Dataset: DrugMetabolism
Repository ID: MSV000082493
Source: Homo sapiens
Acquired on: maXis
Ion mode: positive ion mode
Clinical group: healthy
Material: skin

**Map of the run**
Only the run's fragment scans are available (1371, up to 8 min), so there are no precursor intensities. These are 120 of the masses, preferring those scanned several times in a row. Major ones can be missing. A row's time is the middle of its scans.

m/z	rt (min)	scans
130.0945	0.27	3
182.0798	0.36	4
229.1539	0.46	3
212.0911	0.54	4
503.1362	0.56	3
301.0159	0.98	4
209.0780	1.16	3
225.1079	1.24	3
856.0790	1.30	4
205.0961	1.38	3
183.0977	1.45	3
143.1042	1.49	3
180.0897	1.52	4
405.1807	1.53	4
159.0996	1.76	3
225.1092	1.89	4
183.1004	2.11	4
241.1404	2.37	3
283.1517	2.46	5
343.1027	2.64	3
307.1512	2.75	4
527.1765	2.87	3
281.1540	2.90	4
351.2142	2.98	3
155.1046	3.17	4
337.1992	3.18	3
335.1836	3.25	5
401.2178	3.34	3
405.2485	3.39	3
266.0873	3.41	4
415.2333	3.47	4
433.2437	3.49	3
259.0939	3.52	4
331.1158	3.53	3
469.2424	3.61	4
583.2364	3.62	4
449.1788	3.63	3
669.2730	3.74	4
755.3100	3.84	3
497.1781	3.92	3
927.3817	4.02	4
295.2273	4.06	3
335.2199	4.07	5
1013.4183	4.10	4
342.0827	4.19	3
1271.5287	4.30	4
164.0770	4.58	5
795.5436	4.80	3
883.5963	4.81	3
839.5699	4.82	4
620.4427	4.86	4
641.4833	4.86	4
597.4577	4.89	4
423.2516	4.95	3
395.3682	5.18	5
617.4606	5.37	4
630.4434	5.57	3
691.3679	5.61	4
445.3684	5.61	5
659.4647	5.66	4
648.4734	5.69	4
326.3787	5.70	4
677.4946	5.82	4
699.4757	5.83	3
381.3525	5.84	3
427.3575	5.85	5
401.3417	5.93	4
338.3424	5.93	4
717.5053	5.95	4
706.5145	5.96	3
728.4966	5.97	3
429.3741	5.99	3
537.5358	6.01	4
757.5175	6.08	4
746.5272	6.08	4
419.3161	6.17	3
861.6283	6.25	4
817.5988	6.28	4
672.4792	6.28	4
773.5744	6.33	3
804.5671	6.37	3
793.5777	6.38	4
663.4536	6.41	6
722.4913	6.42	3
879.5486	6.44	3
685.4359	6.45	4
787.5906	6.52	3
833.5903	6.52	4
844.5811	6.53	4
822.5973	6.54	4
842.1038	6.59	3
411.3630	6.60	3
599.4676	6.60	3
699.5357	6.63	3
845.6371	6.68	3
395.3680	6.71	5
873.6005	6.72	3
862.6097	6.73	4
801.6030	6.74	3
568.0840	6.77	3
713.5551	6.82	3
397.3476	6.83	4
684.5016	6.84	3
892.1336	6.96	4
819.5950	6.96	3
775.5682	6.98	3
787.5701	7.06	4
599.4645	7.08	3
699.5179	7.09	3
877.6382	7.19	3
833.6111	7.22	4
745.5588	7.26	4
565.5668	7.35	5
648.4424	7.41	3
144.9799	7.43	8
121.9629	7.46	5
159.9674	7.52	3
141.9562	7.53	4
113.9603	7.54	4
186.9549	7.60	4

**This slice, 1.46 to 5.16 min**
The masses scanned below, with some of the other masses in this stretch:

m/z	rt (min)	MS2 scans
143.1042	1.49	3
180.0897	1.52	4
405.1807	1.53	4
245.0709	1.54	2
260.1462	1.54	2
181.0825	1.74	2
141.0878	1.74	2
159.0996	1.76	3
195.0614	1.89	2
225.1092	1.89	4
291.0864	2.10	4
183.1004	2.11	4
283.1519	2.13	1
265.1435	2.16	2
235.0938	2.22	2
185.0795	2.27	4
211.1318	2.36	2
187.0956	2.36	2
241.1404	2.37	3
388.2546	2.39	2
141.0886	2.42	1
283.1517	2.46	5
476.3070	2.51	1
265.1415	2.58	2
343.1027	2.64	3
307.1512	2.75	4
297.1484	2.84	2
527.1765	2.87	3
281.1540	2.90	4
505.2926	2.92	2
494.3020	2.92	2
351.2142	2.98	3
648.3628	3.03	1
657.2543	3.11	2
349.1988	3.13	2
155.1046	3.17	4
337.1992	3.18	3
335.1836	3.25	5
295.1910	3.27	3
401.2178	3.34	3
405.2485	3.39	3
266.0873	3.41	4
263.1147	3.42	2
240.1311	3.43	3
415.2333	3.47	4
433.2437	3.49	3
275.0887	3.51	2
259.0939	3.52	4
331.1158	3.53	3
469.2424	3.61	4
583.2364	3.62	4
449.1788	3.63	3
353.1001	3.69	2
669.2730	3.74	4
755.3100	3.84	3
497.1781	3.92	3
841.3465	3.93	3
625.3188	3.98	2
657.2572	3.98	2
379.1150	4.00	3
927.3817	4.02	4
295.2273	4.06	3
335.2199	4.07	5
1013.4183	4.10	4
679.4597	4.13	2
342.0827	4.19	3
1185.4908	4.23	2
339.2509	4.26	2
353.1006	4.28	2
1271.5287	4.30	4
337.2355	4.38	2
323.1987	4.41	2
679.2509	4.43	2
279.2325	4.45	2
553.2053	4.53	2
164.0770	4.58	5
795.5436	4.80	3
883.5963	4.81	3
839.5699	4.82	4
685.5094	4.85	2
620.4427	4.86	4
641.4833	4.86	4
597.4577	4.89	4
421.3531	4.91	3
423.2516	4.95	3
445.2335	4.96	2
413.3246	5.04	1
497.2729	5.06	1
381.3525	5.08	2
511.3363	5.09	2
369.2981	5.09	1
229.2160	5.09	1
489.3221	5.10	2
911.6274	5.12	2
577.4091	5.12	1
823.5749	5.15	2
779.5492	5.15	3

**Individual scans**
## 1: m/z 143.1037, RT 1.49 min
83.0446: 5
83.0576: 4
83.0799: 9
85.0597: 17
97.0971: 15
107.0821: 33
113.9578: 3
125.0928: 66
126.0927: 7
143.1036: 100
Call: Best ion formula, uncertain: C6H16NaO2+. This ion alone may not settle the call.
Fragment ions: m/z 143.1036 C6H16NaO2+ precursor; m/z 125.0928 C6H14NaO+

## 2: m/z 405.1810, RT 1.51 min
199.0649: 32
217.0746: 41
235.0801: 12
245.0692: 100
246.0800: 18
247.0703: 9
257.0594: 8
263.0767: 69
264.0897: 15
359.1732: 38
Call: Best ion formula, uncertain: C24H25N2O4+. A better scan would help confirm this.
Fragment ions: m/z 359.1732 C23H23N2O2+; m/z 247.0703 C12H11N2O4+; m/z 245.0692 C16H9N2O+; m/z 217.0746 C15H9N2+

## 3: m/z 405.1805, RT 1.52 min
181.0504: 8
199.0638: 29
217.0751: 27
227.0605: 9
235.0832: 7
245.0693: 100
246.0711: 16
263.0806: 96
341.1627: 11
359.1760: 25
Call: Best ion formula, uncertain: C24H25N2O4+. A better scan would help confirm this.
Fragment ions: m/z 359.1760 C23H23N2O2+; m/z 341.1627 C23H21N2O+; m/z 263.0806 C16H11N2O2+; m/z 245.0693 C16H9N2O+; m/z 217.0751 C15H9N2+; m/z 181.0504 C9H9O4+

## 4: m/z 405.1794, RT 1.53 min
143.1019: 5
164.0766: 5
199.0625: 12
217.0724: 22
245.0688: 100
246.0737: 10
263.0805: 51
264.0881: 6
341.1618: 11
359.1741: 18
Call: Best ion formula, uncertain: C24H25N2O4+. A better scan would help confirm this.
Fragment ions: m/z 359.1741 C23H23N2O2+; m/z 341.1618 C23H21N2O+; m/z 263.0805 C16H11N2O2+; m/z 245.0688 C16H9N2O+

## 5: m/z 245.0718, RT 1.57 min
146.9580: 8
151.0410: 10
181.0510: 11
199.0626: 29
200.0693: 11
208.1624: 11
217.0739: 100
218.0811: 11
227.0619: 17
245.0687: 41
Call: Mass differences fit H2O to 227.0619. Candidate ion formulas, none certain: C13H10FN2O2+, score 0.12.

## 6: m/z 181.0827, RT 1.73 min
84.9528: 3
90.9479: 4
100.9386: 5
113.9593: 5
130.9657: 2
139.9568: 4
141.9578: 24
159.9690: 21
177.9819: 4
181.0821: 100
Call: Likely inorganic or metal-containing ion.

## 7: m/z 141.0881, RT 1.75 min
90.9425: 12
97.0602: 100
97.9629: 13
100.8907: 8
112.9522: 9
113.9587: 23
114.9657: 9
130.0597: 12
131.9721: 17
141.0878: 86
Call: Best ion formula, uncertain: C6H14NaO2+. A better scan would help confirm this. Some main peaks are unassigned, so the spectrum may be mixed.

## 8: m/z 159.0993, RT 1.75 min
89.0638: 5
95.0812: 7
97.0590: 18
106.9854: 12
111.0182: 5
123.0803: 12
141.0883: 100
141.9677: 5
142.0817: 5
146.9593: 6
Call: Best ion formula, uncertain: C6H16NaO3+. This ion alone may not settle the call.
Fragment ions: m/z 141.0883 C6H14NaO2+

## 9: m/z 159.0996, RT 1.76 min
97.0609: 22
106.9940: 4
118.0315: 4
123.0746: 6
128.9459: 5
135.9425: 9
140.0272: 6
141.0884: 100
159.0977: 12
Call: Best ion formula, uncertain: C8H15O3+. A better scan would help confirm this.

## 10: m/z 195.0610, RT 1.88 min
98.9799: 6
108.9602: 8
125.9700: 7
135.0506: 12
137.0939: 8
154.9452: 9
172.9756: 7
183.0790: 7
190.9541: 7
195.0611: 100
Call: Best ion formula, uncertain: C8H12NaO4+. A better scan would help confirm this.

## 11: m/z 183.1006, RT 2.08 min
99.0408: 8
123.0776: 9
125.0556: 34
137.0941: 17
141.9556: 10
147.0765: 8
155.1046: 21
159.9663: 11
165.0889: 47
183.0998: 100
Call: Best ion formula, uncertain: C10H15O3+.

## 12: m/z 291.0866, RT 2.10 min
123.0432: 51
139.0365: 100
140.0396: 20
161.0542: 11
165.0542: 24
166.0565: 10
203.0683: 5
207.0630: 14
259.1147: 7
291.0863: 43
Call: Composition C15H15O6+; not identified further. A better scan would help confirm this.

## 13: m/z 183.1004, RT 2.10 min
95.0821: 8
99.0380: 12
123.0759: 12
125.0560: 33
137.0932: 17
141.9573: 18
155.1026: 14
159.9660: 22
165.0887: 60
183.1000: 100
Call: Composition C10H15O3+; not identified further. A better scan would help confirm this.

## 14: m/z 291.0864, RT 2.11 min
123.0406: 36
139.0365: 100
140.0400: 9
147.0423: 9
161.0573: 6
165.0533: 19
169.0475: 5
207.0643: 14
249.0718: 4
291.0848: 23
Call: Composition C15H15O6+; not identified further. A better scan would help confirm this. Some main peaks are unassigned, so the spectrum may be mixed.

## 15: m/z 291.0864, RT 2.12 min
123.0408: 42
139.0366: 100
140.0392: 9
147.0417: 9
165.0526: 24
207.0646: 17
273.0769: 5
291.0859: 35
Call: Composition C15H15O6+; not identified further. A better scan would help confirm this. Some main peaks are unassigned, so the spectrum may be mixed.

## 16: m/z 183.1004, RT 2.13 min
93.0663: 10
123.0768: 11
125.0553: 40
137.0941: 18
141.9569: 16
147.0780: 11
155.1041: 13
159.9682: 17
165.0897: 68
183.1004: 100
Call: Composition C10H15O3+; not identified further. A better scan would help confirm this.

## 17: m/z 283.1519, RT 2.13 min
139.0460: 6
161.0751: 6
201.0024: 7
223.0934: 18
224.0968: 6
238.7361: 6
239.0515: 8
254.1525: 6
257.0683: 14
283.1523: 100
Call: Best ion formula, uncertain: C15H23O5+. A better scan would help confirm this.

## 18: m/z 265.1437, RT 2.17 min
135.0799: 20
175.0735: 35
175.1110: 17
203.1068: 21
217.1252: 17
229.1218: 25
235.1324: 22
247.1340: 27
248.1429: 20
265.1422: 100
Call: C15H21O4+; most likely C15H20O4 as [M+H]+. No structure assigned.
Fragment ions: m/z 265.1422 C15H21O4+ precursor; m/z 247.1340 C15H19O3+; m/z 235.1324 C14H19O3+; m/z 229.1218 C15H17O2+; m/z 203.1068 C13H15O2+; m/z 175.1110 C12H15O+; m/z 175.0735 C11H11O2+; m/z 135.0799 C9H11O+
Chance of each structure for C15H20O4 [M+H]+: 0.15 Michelenolide, C=C1C(=O)OC2C1CCC1(C)OC1CCC1(C)OC21; 0.15 14-Hydroxy-Parthenolide, C=C1C(=O)OC2C1CCC(CO)=CCCC1(C)OC21; 0.10 Coronopilin, C=C1C(=O)OC2C1CCC(C)C1(O)CCC(=O)C21C; 0.60 none of these

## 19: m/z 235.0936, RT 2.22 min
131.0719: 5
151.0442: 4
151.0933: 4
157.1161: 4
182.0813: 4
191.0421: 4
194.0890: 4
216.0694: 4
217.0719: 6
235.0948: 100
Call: Best ion formula, uncertain: C13H15O4+. May be an in-source fragment.

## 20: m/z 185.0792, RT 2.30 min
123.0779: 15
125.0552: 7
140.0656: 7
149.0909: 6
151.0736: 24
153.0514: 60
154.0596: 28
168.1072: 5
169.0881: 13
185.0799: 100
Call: Composition C9H13O4+; not identified further. A better scan would help confirm this. Some main peaks are unassigned, so the spectrum may be mixed.

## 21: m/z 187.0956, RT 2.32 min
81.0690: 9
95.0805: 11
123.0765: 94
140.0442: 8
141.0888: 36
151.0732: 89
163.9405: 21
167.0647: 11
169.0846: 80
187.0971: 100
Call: C9H15O4+; most likely C9H14O4 as [M+H]+. No structure assigned.
Fragment ions: m/z 187.0971 C9H15O4+ precursor; m/z 169.0846 C9H13O3+; m/z 151.0732 C9H11O2+; m/z 141.0888 C8H13O2+; m/z 81.0690 C6H9+

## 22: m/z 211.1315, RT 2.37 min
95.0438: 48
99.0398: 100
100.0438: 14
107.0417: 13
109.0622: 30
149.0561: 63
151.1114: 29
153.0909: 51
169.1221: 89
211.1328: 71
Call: Composition C12H19O3+; not identified further. A better scan would help confirm this. Some main peaks are unassigned, so the spectrum may be mixed.

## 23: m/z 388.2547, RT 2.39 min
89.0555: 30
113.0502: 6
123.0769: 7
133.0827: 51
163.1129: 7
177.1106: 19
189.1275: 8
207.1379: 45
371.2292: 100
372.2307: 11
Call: Best ion formula, uncertain: C16H38NO9+. This ion alone may not settle the call.
Fragment ions: m/z 371.2292 C16H35O9+; m/z 207.1379 C13H19O2+; m/z 189.1275 C13H17O+; m/z 177.1106 C8H17O4+

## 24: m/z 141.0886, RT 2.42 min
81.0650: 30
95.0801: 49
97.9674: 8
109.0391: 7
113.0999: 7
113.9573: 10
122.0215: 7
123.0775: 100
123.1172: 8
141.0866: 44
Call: Best ion formula, uncertain: C6H14NaO2+.
Fragment ions: m/z 141.0866 C6H14NaO2+ precursor; m/z 123.0775 C6H12NaO+
Chance of each structure for C6H14O2 [M+Na]+: 0.12 2-Methyl-2,4-pentanediol, CC(O)CC(C)(C)O; 0.88 none of these

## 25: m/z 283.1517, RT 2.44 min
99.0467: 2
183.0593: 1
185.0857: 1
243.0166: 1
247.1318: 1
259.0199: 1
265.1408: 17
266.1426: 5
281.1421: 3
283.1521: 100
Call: Best ion formula, uncertain: C15H23O5+. A better scan would help confirm this.
Fragment ions: m/z 283.1521 C15H23O5+ precursor; m/z 265.1408 C15H21O4+; m/z 247.1318 C15H19O3+
Chance of each structure for C15H22O5 [M+H]+: 0.11 artemisinin, CC1CCC2C(C)C(=O)OC3OC4(C)CCC1C32OO4; 0.05 11-O-debenzoyltashironin, CC1CCC2(O)C13CC(=O)C1(C)C(O)(OCC21C)C3O; 0.04 C=C1C(O)OC2OC3(C)CCC4C(C)CCC1C24OO3; 0.80 none of these

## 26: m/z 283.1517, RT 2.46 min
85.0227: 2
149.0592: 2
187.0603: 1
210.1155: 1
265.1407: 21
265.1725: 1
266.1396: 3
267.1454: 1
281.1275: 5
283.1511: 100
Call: Best ion formula, uncertain: C15H23O5+. A better scan would help confirm this.
Fragment ions: m/z 283.1511 C15H23O5+ precursor; m/z 265.1407 C15H21O4+; m/z 187.0603 C8H11O5+; m/z 149.0592 C9H9O2+
Chance of each structure for C15H22O5 [M+H]+: 0.11 artemisinin, CC1CCC2C(C)C(=O)OC3OC4(C)CCC1C32OO4; 0.05 11-O-debenzoyltashironin, CC1CCC2(O)C13CC(=O)C1(C)C(O)(OCC21C)C3O; 0.04 C=C1C(O)OC2OC3(C)CCC4C(C)CCC1C24OO3; 0.80 none of these

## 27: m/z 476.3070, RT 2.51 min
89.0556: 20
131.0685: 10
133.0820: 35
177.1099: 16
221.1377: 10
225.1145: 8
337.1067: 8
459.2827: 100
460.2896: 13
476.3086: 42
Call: [M+NH4]+ of C20H42O11: decaethylene glycol, OCCOCCOCCOCCOCCOCCOCCOCCOCCOCCO.
Fragment ions: m/z 476.3086 C20H46NO11+ precursor; m/z 459.2827 C20H43O11+; m/z 221.1377 C10H21O5+ from *CCOCCOCCOCCOCCO; m/z 177.1099 C8H17O4+ from *CCOCCOCCOCCO; m/z 131.0685 C6H11O3+
Chance of each structure for C20H42O11 [M+NH4]+: 0.93 decaethylene glycol, OCCOCCOCCOCCOCCOCCOCCOCCOCCOCCO; 0.07 none of these

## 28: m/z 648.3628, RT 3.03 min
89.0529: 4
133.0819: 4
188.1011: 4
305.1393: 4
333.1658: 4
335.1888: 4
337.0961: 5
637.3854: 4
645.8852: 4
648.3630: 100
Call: The ion is best explained as C35H55NO8P+.

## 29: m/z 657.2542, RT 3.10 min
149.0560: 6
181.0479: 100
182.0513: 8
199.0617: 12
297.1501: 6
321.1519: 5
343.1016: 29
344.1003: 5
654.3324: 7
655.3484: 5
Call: C34H41O13+; most likely C34H40O13 as [M+H]+. No structure assigned.
Fragment ions: m/z 343.1016 C15H19O9+; m/z 321.1519 C14H25O8+; m/z 181.0479 C9H9O4+
Chance of each structure for C34H40O13 [M+H]+: 0.12 COc1cc(C(=O)OCC2OC(OC(CCc3ccc(O)cc3)CC(=O)CCc3ccc(O)cc3)C(O)C(O)C2O)cc(OC)c1O (in silico); 0.88 none of these

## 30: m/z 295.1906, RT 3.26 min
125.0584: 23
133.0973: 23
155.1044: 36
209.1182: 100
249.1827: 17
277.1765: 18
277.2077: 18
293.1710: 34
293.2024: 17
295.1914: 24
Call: Composition C17H27O4+; not identified further.
Fragment ions: m/z 295.1914 C17H27O4+ precursor; m/z 277.1765 C17H25O3+; m/z 249.1827 C16H25O2+; m/z 209.1182 C12H17O3+; m/z 155.1044 C9H15O2+; m/z 125.0584 C7H9O2+

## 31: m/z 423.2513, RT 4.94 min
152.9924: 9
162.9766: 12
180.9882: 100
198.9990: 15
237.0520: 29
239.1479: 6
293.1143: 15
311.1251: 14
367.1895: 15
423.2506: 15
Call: [M+H]+ of C20H39O7P, probably dibutyl 2-dibutoxyphosphorylbutanedioate, CCCCOC(=O)CC(C(=O)OCCCC)P(=O)(OCCCC)OCCCC.
Fragment ions: m/z 423.2506 C20H40O7P+ precursor; m/z 367.1895 C16H32O7P+; m/z 311.1251 C12H24O7P+; m/z 293.1143 C12H22O6P+; m/z 237.0520 C8H14O6P+; m/z 198.9990 C4H8O7P+; m/z 180.9882 C4H6O6P+; m/z 152.9924 C3H6O5P+
Chance of each structure for C20H39O7P [M+H]+: 0.76 dibutyl 2-dibutoxyphosphorylbutanedioate, CCCCOC(=O)CC(C(=O)OCCCC)P(=O)(OCCCC)OCCCC; 0.24 none of these

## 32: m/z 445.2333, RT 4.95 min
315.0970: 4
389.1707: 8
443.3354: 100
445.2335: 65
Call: Appears at about the same time as scan 31, and together they fit one molecule, C20H39O7P, as [M+H]+ there and [M+Na]+ here. The ion is then C20H39NaO7P+.

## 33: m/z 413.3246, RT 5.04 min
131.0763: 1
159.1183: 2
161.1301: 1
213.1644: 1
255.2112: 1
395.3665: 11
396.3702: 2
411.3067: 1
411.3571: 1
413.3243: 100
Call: Best ion formula, uncertain: C22H46NaO5+. This ion alone may not settle the call.

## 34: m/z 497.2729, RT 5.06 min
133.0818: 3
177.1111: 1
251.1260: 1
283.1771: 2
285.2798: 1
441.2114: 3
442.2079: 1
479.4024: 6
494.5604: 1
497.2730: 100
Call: Composition C24H42NaO9+; not identified further. This ion alone may not settle the call.

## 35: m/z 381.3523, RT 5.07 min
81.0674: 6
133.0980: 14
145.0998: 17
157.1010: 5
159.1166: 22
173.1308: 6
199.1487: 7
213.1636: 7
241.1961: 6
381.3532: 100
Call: Best ion formula, uncertain: C28H45+. A better scan would help confirm this.
Fragment ions: m/z 381.3532 C28H45+ precursor; m/z 241.1961 C18H25+; m/z 213.1636 C16H21+; m/z 199.1487 C15H19+; m/z 173.1308 C13H17+; m/z 159.1166 C12H15+; m/z 157.1010 C12H13+; m/z 145.0998 C11H13+

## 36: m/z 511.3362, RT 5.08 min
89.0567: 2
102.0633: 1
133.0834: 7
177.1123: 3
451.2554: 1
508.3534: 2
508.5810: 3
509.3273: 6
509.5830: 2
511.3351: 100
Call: Best ion formula, uncertain: C30H48NaO5+. This ion alone may not settle the call.

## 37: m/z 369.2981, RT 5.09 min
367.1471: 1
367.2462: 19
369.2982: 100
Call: Best ion formula, uncertain: C22H41O4+. A better scan would help confirm this.

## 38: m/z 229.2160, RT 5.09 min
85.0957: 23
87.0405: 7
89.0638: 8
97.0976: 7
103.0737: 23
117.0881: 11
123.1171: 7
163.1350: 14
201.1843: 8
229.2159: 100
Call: C14H29O2+; most likely C14H28O2 as [M+H]+. No structure assigned.

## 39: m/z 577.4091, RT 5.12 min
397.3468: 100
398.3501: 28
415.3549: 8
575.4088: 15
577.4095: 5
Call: Best ion formula, uncertain: C34H57O7+. A better scan would help confirm this.
Fragment ions: m/z 577.4095 C34H57O7+ precursor; m/z 415.3549 C28H47O2+; m/z 397.3468 C28H45O+
Chance of each structure for C34H56O7 [M+H]+: 0.16 CC1CCC2(CC3CC4C5CCC6CC(OC7OC(CO)C(O)C(O)C7O)CCC6(C)C5CCC4(C)C3C2C)OC1; 0.10 CC(C)C(C)CCC(C)C1CCC2C3CC=C4CC(OC5OC(CO)C(O)C(O)C5O)CCC4(C)C3C(=O)CC12C; 0.74 none of these

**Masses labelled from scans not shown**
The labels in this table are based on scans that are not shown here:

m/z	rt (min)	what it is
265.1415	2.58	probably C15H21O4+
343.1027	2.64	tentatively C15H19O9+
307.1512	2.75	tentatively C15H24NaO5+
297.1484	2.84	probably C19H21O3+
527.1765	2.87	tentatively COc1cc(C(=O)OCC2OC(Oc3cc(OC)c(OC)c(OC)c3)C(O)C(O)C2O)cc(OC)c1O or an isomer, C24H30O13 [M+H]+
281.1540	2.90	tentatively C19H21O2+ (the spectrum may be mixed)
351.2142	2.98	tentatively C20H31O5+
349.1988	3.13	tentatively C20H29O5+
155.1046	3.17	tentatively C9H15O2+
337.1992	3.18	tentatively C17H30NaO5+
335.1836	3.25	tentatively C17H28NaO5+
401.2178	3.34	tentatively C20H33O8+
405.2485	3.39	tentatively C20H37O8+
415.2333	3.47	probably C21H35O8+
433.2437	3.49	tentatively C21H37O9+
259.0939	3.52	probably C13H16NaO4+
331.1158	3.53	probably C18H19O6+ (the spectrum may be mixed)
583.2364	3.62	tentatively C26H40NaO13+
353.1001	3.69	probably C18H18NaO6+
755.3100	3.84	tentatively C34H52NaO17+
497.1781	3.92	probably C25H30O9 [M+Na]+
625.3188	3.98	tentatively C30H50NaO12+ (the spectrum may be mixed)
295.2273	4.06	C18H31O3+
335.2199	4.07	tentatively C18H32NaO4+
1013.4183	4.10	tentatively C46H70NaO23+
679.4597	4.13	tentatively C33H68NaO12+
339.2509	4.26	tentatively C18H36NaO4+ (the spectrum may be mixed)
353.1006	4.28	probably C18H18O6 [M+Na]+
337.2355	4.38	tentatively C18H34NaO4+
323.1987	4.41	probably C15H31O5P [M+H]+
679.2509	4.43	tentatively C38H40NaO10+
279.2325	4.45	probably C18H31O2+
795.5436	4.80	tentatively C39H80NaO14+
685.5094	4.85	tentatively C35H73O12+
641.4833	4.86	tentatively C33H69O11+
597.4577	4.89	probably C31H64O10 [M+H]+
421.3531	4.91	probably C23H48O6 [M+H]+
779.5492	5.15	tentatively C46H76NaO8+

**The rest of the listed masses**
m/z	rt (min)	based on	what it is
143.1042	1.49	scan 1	tentatively C6H16NaO2+
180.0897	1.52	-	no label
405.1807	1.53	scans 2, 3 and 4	tentatively C24H25N2O4+
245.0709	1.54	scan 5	no label
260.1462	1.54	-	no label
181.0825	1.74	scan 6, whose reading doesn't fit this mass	no label
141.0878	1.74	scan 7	tentatively C6H14NaO2+ (the spectrum may be mixed)
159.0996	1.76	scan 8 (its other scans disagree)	tentatively C6H16NaO3+
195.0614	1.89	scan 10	tentatively C8H12NaO4+
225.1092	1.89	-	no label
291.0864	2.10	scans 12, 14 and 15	probably C15H15O6+
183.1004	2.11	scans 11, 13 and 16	tentatively C10H15O3+
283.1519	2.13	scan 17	tentatively C15H23O5+
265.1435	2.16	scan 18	probably C15H20O4 [M+H]+
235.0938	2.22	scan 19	tentatively C13H15O4+
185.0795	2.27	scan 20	probably C9H13O4+ (the spectrum may be mixed)
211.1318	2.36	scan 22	probably C12H19O3+ (the spectrum may be mixed)
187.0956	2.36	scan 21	probably C9H14O4 [M+H]+
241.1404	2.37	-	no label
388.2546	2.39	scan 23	tentatively C16H38NO9+
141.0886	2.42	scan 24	tentatively C6H14NaO2+
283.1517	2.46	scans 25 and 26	tentatively C15H23O5+
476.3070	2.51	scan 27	decaethylene glycol, C20H42O11 [M+NH4]+, usually a lab contaminant
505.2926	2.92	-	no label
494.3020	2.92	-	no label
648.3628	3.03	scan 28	C35H55NO8P+, in a PEG-type series, so probably a contaminant
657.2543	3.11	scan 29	probably C34H40O13 [M+H]+
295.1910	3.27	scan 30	C17H27O4+
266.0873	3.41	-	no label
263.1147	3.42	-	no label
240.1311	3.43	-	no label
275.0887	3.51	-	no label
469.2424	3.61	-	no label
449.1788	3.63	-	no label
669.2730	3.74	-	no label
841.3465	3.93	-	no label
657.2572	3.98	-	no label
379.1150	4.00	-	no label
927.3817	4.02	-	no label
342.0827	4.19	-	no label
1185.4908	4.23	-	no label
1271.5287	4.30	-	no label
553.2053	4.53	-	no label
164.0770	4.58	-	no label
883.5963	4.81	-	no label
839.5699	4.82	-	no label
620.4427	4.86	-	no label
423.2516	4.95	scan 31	likely dibutyl 2-dibutoxyphosphorylbutanedioate, C20H39O7P [M+H]+, usually a lab contaminant
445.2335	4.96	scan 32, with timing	probably [M+Na]+ of the molecule that gives 423.2516 (likely dibutyl 2-dibutoxyphosphorylbutanedioate), usually a lab contaminant
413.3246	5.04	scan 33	tentatively C22H46NaO5+
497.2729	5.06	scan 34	probably C24H42NaO9+
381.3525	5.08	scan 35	tentatively C28H45+
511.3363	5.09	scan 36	tentatively C30H48NaO5+, in a PEG-type series, so probably a contaminant
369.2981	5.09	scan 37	tentatively C22H41O4+
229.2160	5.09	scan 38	probably C14H28O2 [M+H]+
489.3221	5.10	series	likely an ethoxylated polymer, one of a series with steps of C2H4O
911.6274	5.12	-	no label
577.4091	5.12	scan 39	tentatively C34H57O7+
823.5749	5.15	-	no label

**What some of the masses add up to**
- At 4.95 min, 2 masses probably come from one molecule, likely dibutyl 2-dibutoxyphosphorylbutanedioate (C20H39O7P), usually a lab contaminant: 423.2516 [M+H]+ and 445.2335 [M+Na]+.